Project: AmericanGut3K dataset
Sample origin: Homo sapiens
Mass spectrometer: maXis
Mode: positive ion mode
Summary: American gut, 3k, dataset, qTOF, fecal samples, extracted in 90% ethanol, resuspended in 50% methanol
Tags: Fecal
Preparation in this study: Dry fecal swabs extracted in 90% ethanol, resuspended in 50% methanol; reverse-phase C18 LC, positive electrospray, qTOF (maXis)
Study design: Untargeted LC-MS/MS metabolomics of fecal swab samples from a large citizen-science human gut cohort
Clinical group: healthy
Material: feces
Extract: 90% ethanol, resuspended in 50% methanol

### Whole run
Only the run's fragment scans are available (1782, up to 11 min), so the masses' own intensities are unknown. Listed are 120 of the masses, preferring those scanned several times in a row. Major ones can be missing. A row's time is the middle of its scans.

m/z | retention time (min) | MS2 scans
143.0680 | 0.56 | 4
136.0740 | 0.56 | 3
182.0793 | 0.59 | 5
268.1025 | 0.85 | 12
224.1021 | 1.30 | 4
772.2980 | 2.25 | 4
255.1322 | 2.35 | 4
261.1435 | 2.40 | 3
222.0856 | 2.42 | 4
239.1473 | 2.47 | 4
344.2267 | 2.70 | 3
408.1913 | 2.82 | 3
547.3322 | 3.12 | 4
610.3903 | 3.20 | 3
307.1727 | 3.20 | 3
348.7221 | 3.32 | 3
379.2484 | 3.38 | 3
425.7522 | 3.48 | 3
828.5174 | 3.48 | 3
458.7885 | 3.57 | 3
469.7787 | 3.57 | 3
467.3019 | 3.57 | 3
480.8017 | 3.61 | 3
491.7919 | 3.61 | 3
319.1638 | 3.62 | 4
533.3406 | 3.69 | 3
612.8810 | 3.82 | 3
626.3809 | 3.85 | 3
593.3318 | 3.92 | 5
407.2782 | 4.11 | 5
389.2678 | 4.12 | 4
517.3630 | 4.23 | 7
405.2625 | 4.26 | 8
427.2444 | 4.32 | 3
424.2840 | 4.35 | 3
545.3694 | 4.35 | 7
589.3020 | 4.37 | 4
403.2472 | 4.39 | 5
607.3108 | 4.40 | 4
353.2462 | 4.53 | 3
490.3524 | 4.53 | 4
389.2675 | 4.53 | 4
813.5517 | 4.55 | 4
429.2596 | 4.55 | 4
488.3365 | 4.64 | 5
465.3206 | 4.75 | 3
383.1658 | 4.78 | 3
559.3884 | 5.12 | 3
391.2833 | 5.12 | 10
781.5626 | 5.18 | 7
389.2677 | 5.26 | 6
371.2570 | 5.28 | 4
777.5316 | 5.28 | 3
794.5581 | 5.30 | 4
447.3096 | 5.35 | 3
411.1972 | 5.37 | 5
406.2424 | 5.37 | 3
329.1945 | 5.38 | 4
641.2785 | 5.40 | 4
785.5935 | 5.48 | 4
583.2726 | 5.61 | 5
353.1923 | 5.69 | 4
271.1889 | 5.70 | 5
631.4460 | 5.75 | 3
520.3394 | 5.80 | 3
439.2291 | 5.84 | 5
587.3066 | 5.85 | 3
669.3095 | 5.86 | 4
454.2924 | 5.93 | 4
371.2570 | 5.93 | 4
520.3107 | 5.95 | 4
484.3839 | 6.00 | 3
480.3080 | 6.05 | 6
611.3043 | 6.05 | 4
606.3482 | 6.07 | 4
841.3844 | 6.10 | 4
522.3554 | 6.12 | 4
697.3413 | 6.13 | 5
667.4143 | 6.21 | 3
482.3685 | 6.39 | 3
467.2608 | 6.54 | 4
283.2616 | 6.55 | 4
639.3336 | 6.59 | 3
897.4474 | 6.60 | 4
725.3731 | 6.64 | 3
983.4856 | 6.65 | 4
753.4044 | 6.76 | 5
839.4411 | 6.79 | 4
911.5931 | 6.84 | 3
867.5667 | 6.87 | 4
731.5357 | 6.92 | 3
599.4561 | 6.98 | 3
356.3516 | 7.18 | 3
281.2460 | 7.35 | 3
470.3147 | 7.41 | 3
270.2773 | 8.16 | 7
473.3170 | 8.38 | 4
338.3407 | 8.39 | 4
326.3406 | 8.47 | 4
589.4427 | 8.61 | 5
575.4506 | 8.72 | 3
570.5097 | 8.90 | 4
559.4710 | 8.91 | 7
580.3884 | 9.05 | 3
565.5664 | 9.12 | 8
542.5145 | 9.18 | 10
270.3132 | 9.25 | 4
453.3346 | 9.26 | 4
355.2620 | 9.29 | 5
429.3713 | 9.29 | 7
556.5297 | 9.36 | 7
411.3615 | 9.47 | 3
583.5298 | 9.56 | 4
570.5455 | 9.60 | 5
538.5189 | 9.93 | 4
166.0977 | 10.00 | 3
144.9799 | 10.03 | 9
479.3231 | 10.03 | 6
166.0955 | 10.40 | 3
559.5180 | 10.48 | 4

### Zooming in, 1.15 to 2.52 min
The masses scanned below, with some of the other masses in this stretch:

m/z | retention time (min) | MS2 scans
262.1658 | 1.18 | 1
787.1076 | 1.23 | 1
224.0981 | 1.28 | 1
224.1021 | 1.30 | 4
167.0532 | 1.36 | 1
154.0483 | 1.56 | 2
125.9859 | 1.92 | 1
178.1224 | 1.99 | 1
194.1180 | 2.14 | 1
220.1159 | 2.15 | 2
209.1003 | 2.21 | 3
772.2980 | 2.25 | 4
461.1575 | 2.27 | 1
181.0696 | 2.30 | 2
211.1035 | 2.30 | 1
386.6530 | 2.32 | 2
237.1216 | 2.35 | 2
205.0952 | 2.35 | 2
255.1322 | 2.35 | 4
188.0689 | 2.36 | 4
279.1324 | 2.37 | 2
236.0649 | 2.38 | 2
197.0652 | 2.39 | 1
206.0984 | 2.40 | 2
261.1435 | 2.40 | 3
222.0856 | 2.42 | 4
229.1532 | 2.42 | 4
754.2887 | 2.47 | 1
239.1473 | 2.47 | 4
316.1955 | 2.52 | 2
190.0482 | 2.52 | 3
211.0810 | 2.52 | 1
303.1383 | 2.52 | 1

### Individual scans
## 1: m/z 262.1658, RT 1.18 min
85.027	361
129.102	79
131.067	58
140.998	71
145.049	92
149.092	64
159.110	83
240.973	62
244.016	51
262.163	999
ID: Formula candidates: C12H24NO5+ 0.14. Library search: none.

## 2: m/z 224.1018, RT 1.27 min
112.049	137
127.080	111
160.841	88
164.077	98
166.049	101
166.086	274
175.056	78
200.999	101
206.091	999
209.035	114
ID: Losses from the precursor: H2O to 206.091. Formula candidates: C10H14N3O3+ 0.64. If right, neutral C10H13N3O3, [M+H]+. Assuming C10H14N3O3+: fragments: 206.091 C10H12N3O2+, 166.086 C9H12NO2+, 166.049 C8H8NO3+, 112.049 C4H6N3O+. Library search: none.

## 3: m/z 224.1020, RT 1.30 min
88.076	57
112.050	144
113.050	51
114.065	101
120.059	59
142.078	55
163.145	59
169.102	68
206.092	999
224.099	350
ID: Ion formula probably C10H14N3O3+. This spectrum alone may not be enough to confirm it.
Fragment ions:
- m/z 88.076 C4H10NO+
- m/z 112.050 C4H6N3O+
- m/z 114.065 C4H8N3O+
- m/z 206.092 C10H12N3O2+
- m/z 224.099 precursor

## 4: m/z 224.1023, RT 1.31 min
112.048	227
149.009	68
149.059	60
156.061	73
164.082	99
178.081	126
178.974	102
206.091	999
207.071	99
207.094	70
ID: Ion formula probably C10H14N3O3+.
Fragment ions:
- m/z 112.048 C4H6N3O+
- m/z 149.059 C9H9O2+
- m/z 206.091 C10H12N3O2+

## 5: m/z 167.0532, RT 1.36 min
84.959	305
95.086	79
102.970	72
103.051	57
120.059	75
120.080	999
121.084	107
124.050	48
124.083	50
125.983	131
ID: Low-mass fragments fit 95.086 C7H11+. Formula: undetermined. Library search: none.

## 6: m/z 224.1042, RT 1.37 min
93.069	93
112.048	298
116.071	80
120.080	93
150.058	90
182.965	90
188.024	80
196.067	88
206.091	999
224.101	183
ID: Losses from the precursor: H2O to 206.091. Low-mass fragments fit 120.080 C8H10N+, 116.071 C5H10NO2+. Formula candidates: C8H19NO4P+ 0.47; C10H14N3O3+ 0.36. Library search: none.

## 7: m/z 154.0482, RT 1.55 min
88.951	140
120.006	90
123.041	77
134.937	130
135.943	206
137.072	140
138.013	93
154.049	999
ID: Ion formula probably C7H8NO3+. A better scan would help confirm this.

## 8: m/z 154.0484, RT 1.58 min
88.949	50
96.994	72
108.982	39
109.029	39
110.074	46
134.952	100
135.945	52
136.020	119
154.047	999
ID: Ion formula probably C7H8NO3+. A better scan would help confirm this.

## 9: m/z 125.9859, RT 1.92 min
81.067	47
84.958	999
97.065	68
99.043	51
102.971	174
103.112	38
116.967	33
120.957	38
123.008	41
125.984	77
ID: Reads as magnesium adduct ion (MgC3H4NOS+).

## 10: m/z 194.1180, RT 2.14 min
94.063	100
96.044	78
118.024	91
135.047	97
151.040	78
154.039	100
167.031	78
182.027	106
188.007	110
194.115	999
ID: The ion is C11H16NO2+. A better scan would help confirm this.

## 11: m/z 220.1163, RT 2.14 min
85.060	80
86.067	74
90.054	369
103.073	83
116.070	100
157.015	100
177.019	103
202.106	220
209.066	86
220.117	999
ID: Ion C9H18NO5+, likely [M+H]+ of C9H17NO5; structure open.

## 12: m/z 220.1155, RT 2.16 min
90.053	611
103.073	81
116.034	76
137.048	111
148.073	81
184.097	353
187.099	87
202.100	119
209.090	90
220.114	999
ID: Ion C9H18NO5+, likely [M+H]+ of C9H17NO5; structure open.
Fragment ions:
- m/z 90.053 C3H8NO2+
- m/z 103.073 C5H11O2+
- m/z 116.034 C4H6NO3+
- m/z 148.073 C9H10NO+
- m/z 184.097 C9H14NO3+
- m/z 220.114 precursor
Candidates for C9H17NO5 [M+H]+, with the chance of each:
- pantothenic acid, CC(C)(CO)C(O)C(=O)NCCC(=O)O, p=33%
- something else, p=67%

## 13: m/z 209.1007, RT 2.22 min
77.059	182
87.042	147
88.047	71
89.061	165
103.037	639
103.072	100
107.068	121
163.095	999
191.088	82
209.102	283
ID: Ion C8H17O6+, likely [M+H]+ of C8H16O6; structure open.
Fragment ions:
- m/z 77.059 C3H9O2+
- m/z 87.042 C4H7O2+
- m/z 89.061 C4H9O2+
- m/z 103.037 C4H7O3+
- m/z 163.095 C7H15O4+
- m/z 191.088 C8H15O5+
- m/z 209.102 precursor

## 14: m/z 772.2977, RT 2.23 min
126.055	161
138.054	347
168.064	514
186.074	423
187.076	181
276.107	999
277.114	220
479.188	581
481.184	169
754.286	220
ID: Ion C30H50N3O20+, likely [M+H]+ of C30H49N3O20; structure open.
Fragment ions:
- m/z 126.055 C6H8NO2+
- m/z 138.054 C7H8NO2+
- m/z 168.064 C8H10NO3+
- m/z 186.074 C8H12NO4+
- m/z 276.107 C11H18NO7+
- m/z 479.188 C17H35O15+
- m/z 754.286 C30H48N3O19+

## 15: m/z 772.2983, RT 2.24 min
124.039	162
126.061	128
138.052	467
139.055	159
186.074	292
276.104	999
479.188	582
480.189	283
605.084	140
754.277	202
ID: Ion formula probably C30H50N3O20+. A better scan would help confirm this.
Fragment ions:
- m/z 124.039 C6H6NO2+
- m/z 138.052 C7H8NO2+
- m/z 186.074 C8H12NO4+
- m/z 479.188 C19H31N2O12+
- m/z 754.277 C30H48N3O19+
Candidates for C30H49N3O20 [M+H]+, with the chance of each:
- CC(=O)NC1C(OC2C(CO)OC(O)C(NC(C)=O)C2OC(C)C(=O)O)OC(CO)C(OC2OC(CO)C(O)C(OC(C)C(=O)O)C2NC(C)=O)C1O, p=25%
- something else, p=75%

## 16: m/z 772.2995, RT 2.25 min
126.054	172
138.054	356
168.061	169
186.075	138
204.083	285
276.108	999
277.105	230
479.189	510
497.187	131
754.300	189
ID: Ion formula probably C30H50N3O20+.
Fragment ions:
- m/z 126.054 C6H8NO2+
- m/z 138.054 C7H8NO2+
- m/z 186.075 C8H12NO4+
- m/z 277.105 C15H17O5+
- m/z 479.189 C17H35O15+
Candidates for C30H49N3O20 [M+H]+, with the chance of each:
- CC(=O)NC1C(OC2C(CO)OC(O)C(NC(C)=O)C2OC(C)C(=O)O)OC(CO)C(OC2OC(CO)C(O)C(OC(C)C(=O)O)C2NC(C)=O)C1O, p=22%
- something else, p=78%

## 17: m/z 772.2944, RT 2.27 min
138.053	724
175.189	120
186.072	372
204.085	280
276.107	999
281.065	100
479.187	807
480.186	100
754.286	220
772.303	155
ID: [M+H]+ of C30H49N3O20; best candidate, uncertain: CC(=O)NC1C(OC2C(CO)OC(O)C(NC(C)=O)C2OC(C)C(=O)O)OC(CO)C(OC2OC(CO)C(O)C(OC(C)C(=O)O)C2NC(C)=O)C1O.
Fragment ions:
- m/z 138.053 C7H8NO2+
- m/z 186.072 C3H12N3O6+
- m/z 204.085 C8H14NO5+
- m/z 276.107 C11H18NO7+
- m/z 281.065 C13H13O7+
- m/z 479.187 C19H31N2O12+
- m/z 480.186 C16H34NO15+
- m/z 754.286 C30H48N3O19+
Candidates for C30H49N3O20 [M+H]+, with the chance of each:
- CC(=O)NC1C(OC2C(CO)OC(O)C(NC(C)=O)C2OC(C)C(=O)O)OC(CO)C(OC2OC(CO)C(O)C(OC(C)C(=O)O)C2NC(C)=O)C1O, p=68%
- something else, p=32%

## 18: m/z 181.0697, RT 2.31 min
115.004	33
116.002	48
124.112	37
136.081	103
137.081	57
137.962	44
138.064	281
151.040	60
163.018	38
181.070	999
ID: Ion formula probably C7H9N4O2+. A better scan would help confirm this.

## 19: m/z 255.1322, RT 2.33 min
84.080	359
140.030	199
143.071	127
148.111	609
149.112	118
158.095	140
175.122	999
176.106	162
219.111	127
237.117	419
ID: [M+H]+ of C12H18N2O4; probably pyrraline, NC(CCCCn1c(C=O)ccc1CO)C(=O)O or a near isomer.
Fragment ions:
- m/z 84.080 C5H10N+
- m/z 148.111 C10H14N+
- m/z 158.095 C11H12N+
- m/z 175.122 C11H15N2+
- m/z 176.106 C11H14NO+
- m/z 219.111 C12H15N2O2+
Candidates for C12H18N2O4 [M+H]+, with the chance of each:
- pyrraline, NC(CCCCn1c(C=O)ccc1CO)C(=O)O, p=45%
- something else, p=55%

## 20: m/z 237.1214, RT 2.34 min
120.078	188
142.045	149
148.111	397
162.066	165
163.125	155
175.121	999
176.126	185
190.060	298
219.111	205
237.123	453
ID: Ion formula probably C12H17N2O3+. This ion alone may not settle the call.
Fragment ions:
- m/z 148.111 C10H14N+
- m/z 175.121 C11H15N2+
- m/z 219.111 C12H15N2O2+
- m/z 237.123 precursor

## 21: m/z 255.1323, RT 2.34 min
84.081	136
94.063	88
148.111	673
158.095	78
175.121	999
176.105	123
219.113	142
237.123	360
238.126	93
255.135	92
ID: [M+H]+ of C12H18N2O4; probably pyrraline, NC(CCCCn1c(C=O)ccc1CO)C(=O)O or a near isomer. Likely class: Carboxylic acids and derivatives.
Fragment ions:
- m/z 84.081 C5H10N+
- m/z 94.063 C6H8N+
- m/z 148.111 C10H14N+
- m/z 158.095 C11H12N+
- m/z 175.121 C11H15N2+
- m/z 176.105 C11H14NO+
- m/z 237.123 C12H17N2O3+
Candidates for C12H18N2O4 [M+H]+, with the chance of each:
- pyrraline, NC(CCCCn1c(C=O)ccc1CO)C(=O)O, p=34%
- NC(CCCCc1cc(CO)[nH]c1C=O)C(=O)O, p=4%
- something else, p=62%

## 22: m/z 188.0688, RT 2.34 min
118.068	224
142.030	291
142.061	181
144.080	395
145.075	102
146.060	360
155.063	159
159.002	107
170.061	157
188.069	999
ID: Ion formula probably C11H10NO2+.

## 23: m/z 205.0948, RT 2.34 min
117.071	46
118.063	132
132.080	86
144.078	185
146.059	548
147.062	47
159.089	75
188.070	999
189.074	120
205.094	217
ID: [M+H]+ of C11H12N2O2, probably Tryptophan, NC(Cc1c[nH]c2ccccc12)C(=O)O. Likely class: Indoles and derivatives.
Fragment ions:
- m/z 118.063 C8H8N+ from *c1c[nH]c2ccccc12
- m/z 132.080 C9H10N+ from *Cc1c[nH]c2ccccc12
- m/z 144.078 C10H10N+
- m/z 146.059 C9H8NO+
- m/z 159.089 C10H11N2+ tryptophan immonium
- m/z 188.070 C11H10NO2+
- m/z 205.094 precursor
Candidates for C11H12N2O2 [M+H]+, with the chance of each:
- Tryptophan, NC(Cc1c[nH]c2ccccc12)C(=O)O, p=82%
- something else, p=18%

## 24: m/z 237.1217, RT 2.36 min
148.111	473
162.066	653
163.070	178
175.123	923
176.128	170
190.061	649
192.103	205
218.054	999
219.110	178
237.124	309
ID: Ion formula probably C12H17N2O3+. This ion alone may not settle the call.
Fragment ions:
- m/z 148.111 C10H14N+
- m/z 175.123 C11H15N2+
- m/z 219.110 C12H15N2O2+
- m/z 237.124 precursor

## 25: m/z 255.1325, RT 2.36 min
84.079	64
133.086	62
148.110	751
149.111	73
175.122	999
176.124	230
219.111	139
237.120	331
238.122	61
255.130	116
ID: Tentatively pyrraline, NC(CCCCn1c(C=O)ccc1CO)C(=O)O or a related isomer (C12H18N2O4, [M+H]+).
Fragment ions:
- m/z 84.079 C5H10N+
- m/z 133.086 C6H13O3+
- m/z 148.110 C10H14N+
- m/z 175.122 C11H15N2+
- m/z 219.111 C12H15N2O2+
- m/z 237.120 C12H17N2O3+
- m/z 255.130 precursor
Candidates for C12H18N2O4 [M+H]+, with the chance of each:
- pyrraline, NC(CCCCn1c(C=O)ccc1CO)C(=O)O, p=32%
- NCCCCC(C(=O)O)n1c(C=O)ccc1CO (in silico), p=3%
- something else, p=65%

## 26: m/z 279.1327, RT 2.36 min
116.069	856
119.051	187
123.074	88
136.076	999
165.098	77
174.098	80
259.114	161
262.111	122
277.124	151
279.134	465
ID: Tentatively tyrosyl-proline, NC(Cc1ccc(O)cc1)C(=O)N1CCCC1C(=O)O or a related isomer (C14H18N2O4, [M+H]+). Likely class: Carboxylic acids and derivatives.
Fragment ions:
- m/z 116.069 C5H10NO2+
- m/z 123.074 C3H11N2O3+
- m/z 136.076 C8H10NO+
- m/z 279.134 precursor
Candidates for C14H18N2O4 [M+H]+, with the chance of each:
- tyrosyl-proline, NC(Cc1ccc(O)cc1)C(=O)N1CCCC1C(=O)O, p=23%
- something else, p=77%

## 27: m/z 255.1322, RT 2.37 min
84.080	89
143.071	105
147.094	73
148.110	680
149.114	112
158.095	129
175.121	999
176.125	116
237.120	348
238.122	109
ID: Tentatively pyrraline, NC(CCCCn1c(C=O)ccc1CO)C(=O)O or a related isomer (C12H18N2O4, [M+H]+). Likely class: Carboxylic acids and derivatives.
Fragment ions:
- m/z 84.080 C5H10N+
- m/z 148.110 C10H14N+
- m/z 158.095 C11H12N+
- m/z 175.121 C11H15N2+
- m/z 237.120 C12H17N2O3+
Candidates for C12H18N2O4 [M+H]+, with the chance of each:
- pyrraline, NC(CCCCn1c(C=O)ccc1CO)C(=O)O, p=32%
- NCCCCC(C(=O)O)n1c(C=O)ccc1CO (in silico), p=3%
- something else, p=65%

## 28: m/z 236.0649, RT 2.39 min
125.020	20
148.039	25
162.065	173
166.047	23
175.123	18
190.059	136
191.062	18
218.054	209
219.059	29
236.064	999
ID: Ion C10H10N3O4+, likely [M+H]+ of C10H9N3O4; structure open.
Fragment ions:
- m/z 148.039 C8H6NO2+
- m/z 162.065 C8H8N3O+
- m/z 166.047 C8H8NO3+
- m/z 190.059 C9H8N3O2+
- m/z 218.054 C10H8N3O3+
- m/z 236.064 precursor

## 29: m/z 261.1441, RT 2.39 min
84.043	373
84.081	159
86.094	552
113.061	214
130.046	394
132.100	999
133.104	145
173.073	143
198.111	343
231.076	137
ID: Losses from the precursor: C5H7NO3 to 132.100. Low-mass fragments fit 86.094 C5H12N+, 84.081 C5H10N+. Possible markers: 86.094 (leucine or isoleucine immonium), 84.081 (lysine or pipecolate immonium). Formula: undetermined. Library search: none.

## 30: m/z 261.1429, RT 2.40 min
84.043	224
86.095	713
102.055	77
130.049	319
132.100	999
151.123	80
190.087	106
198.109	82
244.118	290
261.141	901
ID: Tentatively gamma-Glutamylleucine, CC(C)CC(NC(=O)CCC(N)C(=O)O)C(=O)O or a related isomer (C11H20N2O5, [M+H]+). Likely class: Carboxylic acids and derivatives.
Fragment ions:
- m/z 84.043 C4H6NO+
- m/z 86.095 C5H12N+
- m/z 102.055 C4H8NO2+
- m/z 130.049 C5H8NO3+
- m/z 132.100 C6H14NO2+
- m/z 151.123 C9H15N2+
- m/z 198.109 C10H16NO3+
- m/z 244.118 C11H18NO5+
- m/z 261.141 precursor
Candidates for C11H20N2O5 [M+H]+, with the chance of each:
- gamma-Glutamylleucine, CC(C)CC(NC(=O)CCC(N)C(=O)O)C(=O)O, p=32%
- gamma-Glu-Ile, CCC(C)C(NC(=O)CCC(N)C(=O)O)C(=O)O, p=15%
- 2-[[(4S)-4-amino-4-carboxybutanoyl]amino]hexanoic acid, CCCCC(NC(=O)CCC(N)C(=O)O)C(=O)O, p=8%
- something else, p=45%

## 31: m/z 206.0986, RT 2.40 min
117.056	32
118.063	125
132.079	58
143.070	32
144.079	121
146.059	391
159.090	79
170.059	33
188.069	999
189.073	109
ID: [M+H]+ of C11H12N2O2, probably Tryptophan, NC(Cc1c[nH]c2ccccc12)C(=O)O. The selected precursor is its M+1 isotope peak.

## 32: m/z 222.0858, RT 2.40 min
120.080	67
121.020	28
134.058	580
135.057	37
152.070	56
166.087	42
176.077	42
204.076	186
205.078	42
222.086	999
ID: Ion formula probably C10H12N3O3+.
Fragment ions:
- m/z 120.080 C8H10N+
- m/z 134.058 C8H8NO+
- m/z 152.070 C8H10NO2+
- m/z 204.076 C10H10N3O2+
- m/z 222.086 precursor

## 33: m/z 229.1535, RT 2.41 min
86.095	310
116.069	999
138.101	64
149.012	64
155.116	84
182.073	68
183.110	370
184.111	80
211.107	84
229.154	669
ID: Ion C11H21N2O3+, likely [M+H]+ of C11H20N2O3; structure open. Likely class: Carboxylic acids and derivatives.
Fragment ions:
- m/z 86.095 C5H12N+
- m/z 116.069 C5H10NO2+
- m/z 155.116 C8H15N2O+
- m/z 183.110 C9H15N2O2+
- m/z 229.154 precursor

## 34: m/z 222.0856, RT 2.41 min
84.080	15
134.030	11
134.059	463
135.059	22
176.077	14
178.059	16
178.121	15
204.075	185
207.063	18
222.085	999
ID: The ion is C10H12N3O3+.
Fragment ions:
- m/z 134.059 C8H8NO+
- m/z 204.075 C10H10N3O2+
- m/z 222.085 precursor

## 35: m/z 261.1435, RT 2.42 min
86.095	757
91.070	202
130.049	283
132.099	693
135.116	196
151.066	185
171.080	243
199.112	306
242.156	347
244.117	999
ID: Losses from the precursor: NH3 to 244.117, C5H7NO3 to 132.099. Low-mass fragments fit 86.095 C5H12N+. Possible markers: 86.095 (leucine or isoleucine immonium). Formula: undetermined. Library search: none.

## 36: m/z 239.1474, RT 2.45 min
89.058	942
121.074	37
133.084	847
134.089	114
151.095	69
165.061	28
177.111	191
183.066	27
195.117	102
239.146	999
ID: Tentatively pentaethylene glycol, OCCOCCOCCOCCOCCO or a related isomer (C10H22O6, [M+H]+).
Fragment ions:
- m/z 89.058 C4H9O2+
- m/z 133.084 C6H13O3+
- m/z 151.095 C6H15O4+
- m/z 177.111 C8H17O4+
- m/z 239.146 precursor
Candidates for C10H22O6 [M+H]+, with the chance of each:
- pentaethylene glycol, OCCOCCOCCOCCOCCO, p=45%
- something else, p=55%

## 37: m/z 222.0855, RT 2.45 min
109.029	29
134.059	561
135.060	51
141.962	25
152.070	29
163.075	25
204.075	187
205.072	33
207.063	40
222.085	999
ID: The ion is C10H12N3O3+. A better scan would help confirm this.
Fragment ions:
- m/z 109.029 C6H5O2+
- m/z 134.059 C8H8NO+
- m/z 152.070 C8H10NO2+
- m/z 204.075 C10H10N3O2+
- m/z 222.085 precursor
Candidates for C10H11N3O3 [M+H]+, with the chance of each:
- phorbatopsin B, NC1=NC(=O)C(C(O)c2ccc(O)cc2)N1, p=14%
- CN1C(=Cc2ccc(CO)o2)C(=O)N=C1N (in silico), p=3%
- something else, p=83%

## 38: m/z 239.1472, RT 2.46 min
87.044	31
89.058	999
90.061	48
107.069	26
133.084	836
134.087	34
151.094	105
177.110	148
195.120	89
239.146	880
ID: [M+H]+ of C10H22O6; probably pentaethylene glycol, OCCOCCOCCOCCOCCO or a near isomer.
Fragment ions:
- m/z 89.058 C4H9O2+
- m/z 133.084 C6H13O3+
- m/z 177.110 C8H17O4+
- m/z 195.120 C8H19O5+
- m/z 239.146 precursor
Candidates for C10H22O6 [M+H]+, with the chance of each:
- pentaethylene glycol, OCCOCCOCCOCCOCCO, p=45%
- something else, p=55%

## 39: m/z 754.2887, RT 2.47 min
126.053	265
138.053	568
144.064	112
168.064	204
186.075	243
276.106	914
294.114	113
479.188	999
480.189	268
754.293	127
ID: Tentatively CC(=O)NC1C(OC2C(CO)OC(O)C(NC(C)=O)C2OC(C)C(=O)O)OC(CO)C(OC2OC(CO)C(O)C(OC(C)C(=O)O)C2NC(C)=O)C1O or a related isomer (C30H49N3O20, [M+H-H2O]+).
Fragment ions:
- m/z 126.053 C6H8NO2+
- m/z 138.053 C7H8NO2+
- m/z 144.064 C6H10NO3+
- m/z 168.064 C8H10NO3+
- m/z 186.075 C8H12NO4+
- m/z 276.106 C11H18NO7+
- m/z 294.114 C11H20NO8+
Candidates for C30H49N3O20 [M+H-H2O]+, with the chance of each:
- CC(=O)NC1C(OC2C(CO)OC(O)C(NC(C)=O)C2OC(C)C(=O)O)OC(CO)C(OC2OC(CO)C(O)C(OC(C)C(=O)O)C2NC(C)=O)C1O, p=23%
- something else, p=77%

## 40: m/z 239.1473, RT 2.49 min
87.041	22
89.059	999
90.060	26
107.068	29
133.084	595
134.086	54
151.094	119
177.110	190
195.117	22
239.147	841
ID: [M+H]+ of C10H22O6; probably pentaethylene glycol, OCCOCCOCCOCCOCCO or a near isomer.
Fragment ions:
- m/z 89.059 C4H9O2+
- m/z 133.084 C6H13O3+
- m/z 151.094 C6H15O4+
- m/z 177.110 C8H17O4+
- m/z 239.147 precursor
Candidates for C10H22O6 [M+H]+, with the chance of each:
- pentaethylene glycol, OCCOCCOCCOCCOCCO, p=44%
- something else, p=56%

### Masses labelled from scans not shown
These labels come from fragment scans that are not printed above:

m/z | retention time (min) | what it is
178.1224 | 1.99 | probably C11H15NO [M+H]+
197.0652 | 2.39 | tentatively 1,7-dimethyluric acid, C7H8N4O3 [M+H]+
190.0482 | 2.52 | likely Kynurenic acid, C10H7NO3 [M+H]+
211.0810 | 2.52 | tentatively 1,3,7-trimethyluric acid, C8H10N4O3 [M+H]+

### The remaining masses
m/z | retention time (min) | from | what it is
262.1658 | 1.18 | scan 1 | unknown
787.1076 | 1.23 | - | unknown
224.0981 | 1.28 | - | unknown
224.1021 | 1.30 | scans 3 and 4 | tentatively C10H14N3O3+
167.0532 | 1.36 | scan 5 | unknown
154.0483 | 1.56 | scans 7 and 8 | tentatively C7H8NO3+
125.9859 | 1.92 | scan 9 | probably a magnesium adduct ion
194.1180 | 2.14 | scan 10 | probably C11H16NO2+
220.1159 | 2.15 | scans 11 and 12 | probably C9H17NO5 [M+H]+
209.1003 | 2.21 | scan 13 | probably C8H16O6 [M+H]+
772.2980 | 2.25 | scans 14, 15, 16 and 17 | tentatively CC(=O)NC1C(OC2C(CO)OC(O)C(NC(C)=O)C2OC(C)C(=O)O)OC(CO)C(OC2OC(CO)C(O)C(OC(C)C(=O)O)C2NC(C)=O)C1O, C30H49N3O20 [M+H]+
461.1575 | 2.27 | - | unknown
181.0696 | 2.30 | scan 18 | tentatively C7H9N4O2+
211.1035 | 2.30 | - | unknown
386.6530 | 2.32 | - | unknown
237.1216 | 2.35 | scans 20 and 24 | tentatively C12H17N2O3+
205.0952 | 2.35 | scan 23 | likely Tryptophan, C11H12N2O2 [M+H]+
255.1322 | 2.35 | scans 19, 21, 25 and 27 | likely pyrraline or an isomer, C12H18N2O4 [M+H]+
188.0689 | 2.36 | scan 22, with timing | probably [M+H-NH3]+ of the molecule that gives 205.0952 (likely Tryptophan)
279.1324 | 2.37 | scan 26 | tentatively tyrosyl-proline or an isomer, C14H18N2O4 [M+H]+
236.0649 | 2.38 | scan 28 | probably C10H9N3O4 [M+H]+
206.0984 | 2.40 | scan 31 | perhaps an isotope peak of C11H13N2O2+
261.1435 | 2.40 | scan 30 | tentatively gamma-Glutamylleucine or an isomer, C11H20N2O5 [M+H]+
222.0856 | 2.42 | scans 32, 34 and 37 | tentatively C10H12N3O3+
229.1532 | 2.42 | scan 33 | probably C11H20N2O3 [M+H]+
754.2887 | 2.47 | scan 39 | tentatively CC(=O)NC1C(OC2C(CO)OC(O)C(NC(C)=O)C2OC(C)C(=O)O)OC(CO)C(OC2OC(CO)C(O)C(OC(C)C(=O)O)C2NC(C)=O)C1O or an isomer, C30H49N3O20 [M+H-H2O]+
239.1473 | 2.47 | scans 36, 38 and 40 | likely pentaethylene glycol or an isomer, C10H22O6 [M+H]+, usually a lab contaminant
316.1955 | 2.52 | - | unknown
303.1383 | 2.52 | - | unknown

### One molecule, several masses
- At 2.35 min, 2 masses probably come from one molecule, likely Tryptophan (C11H12N2O2): 205.0952 [M+H]+ and 188.0689 [M+H-NH3]+.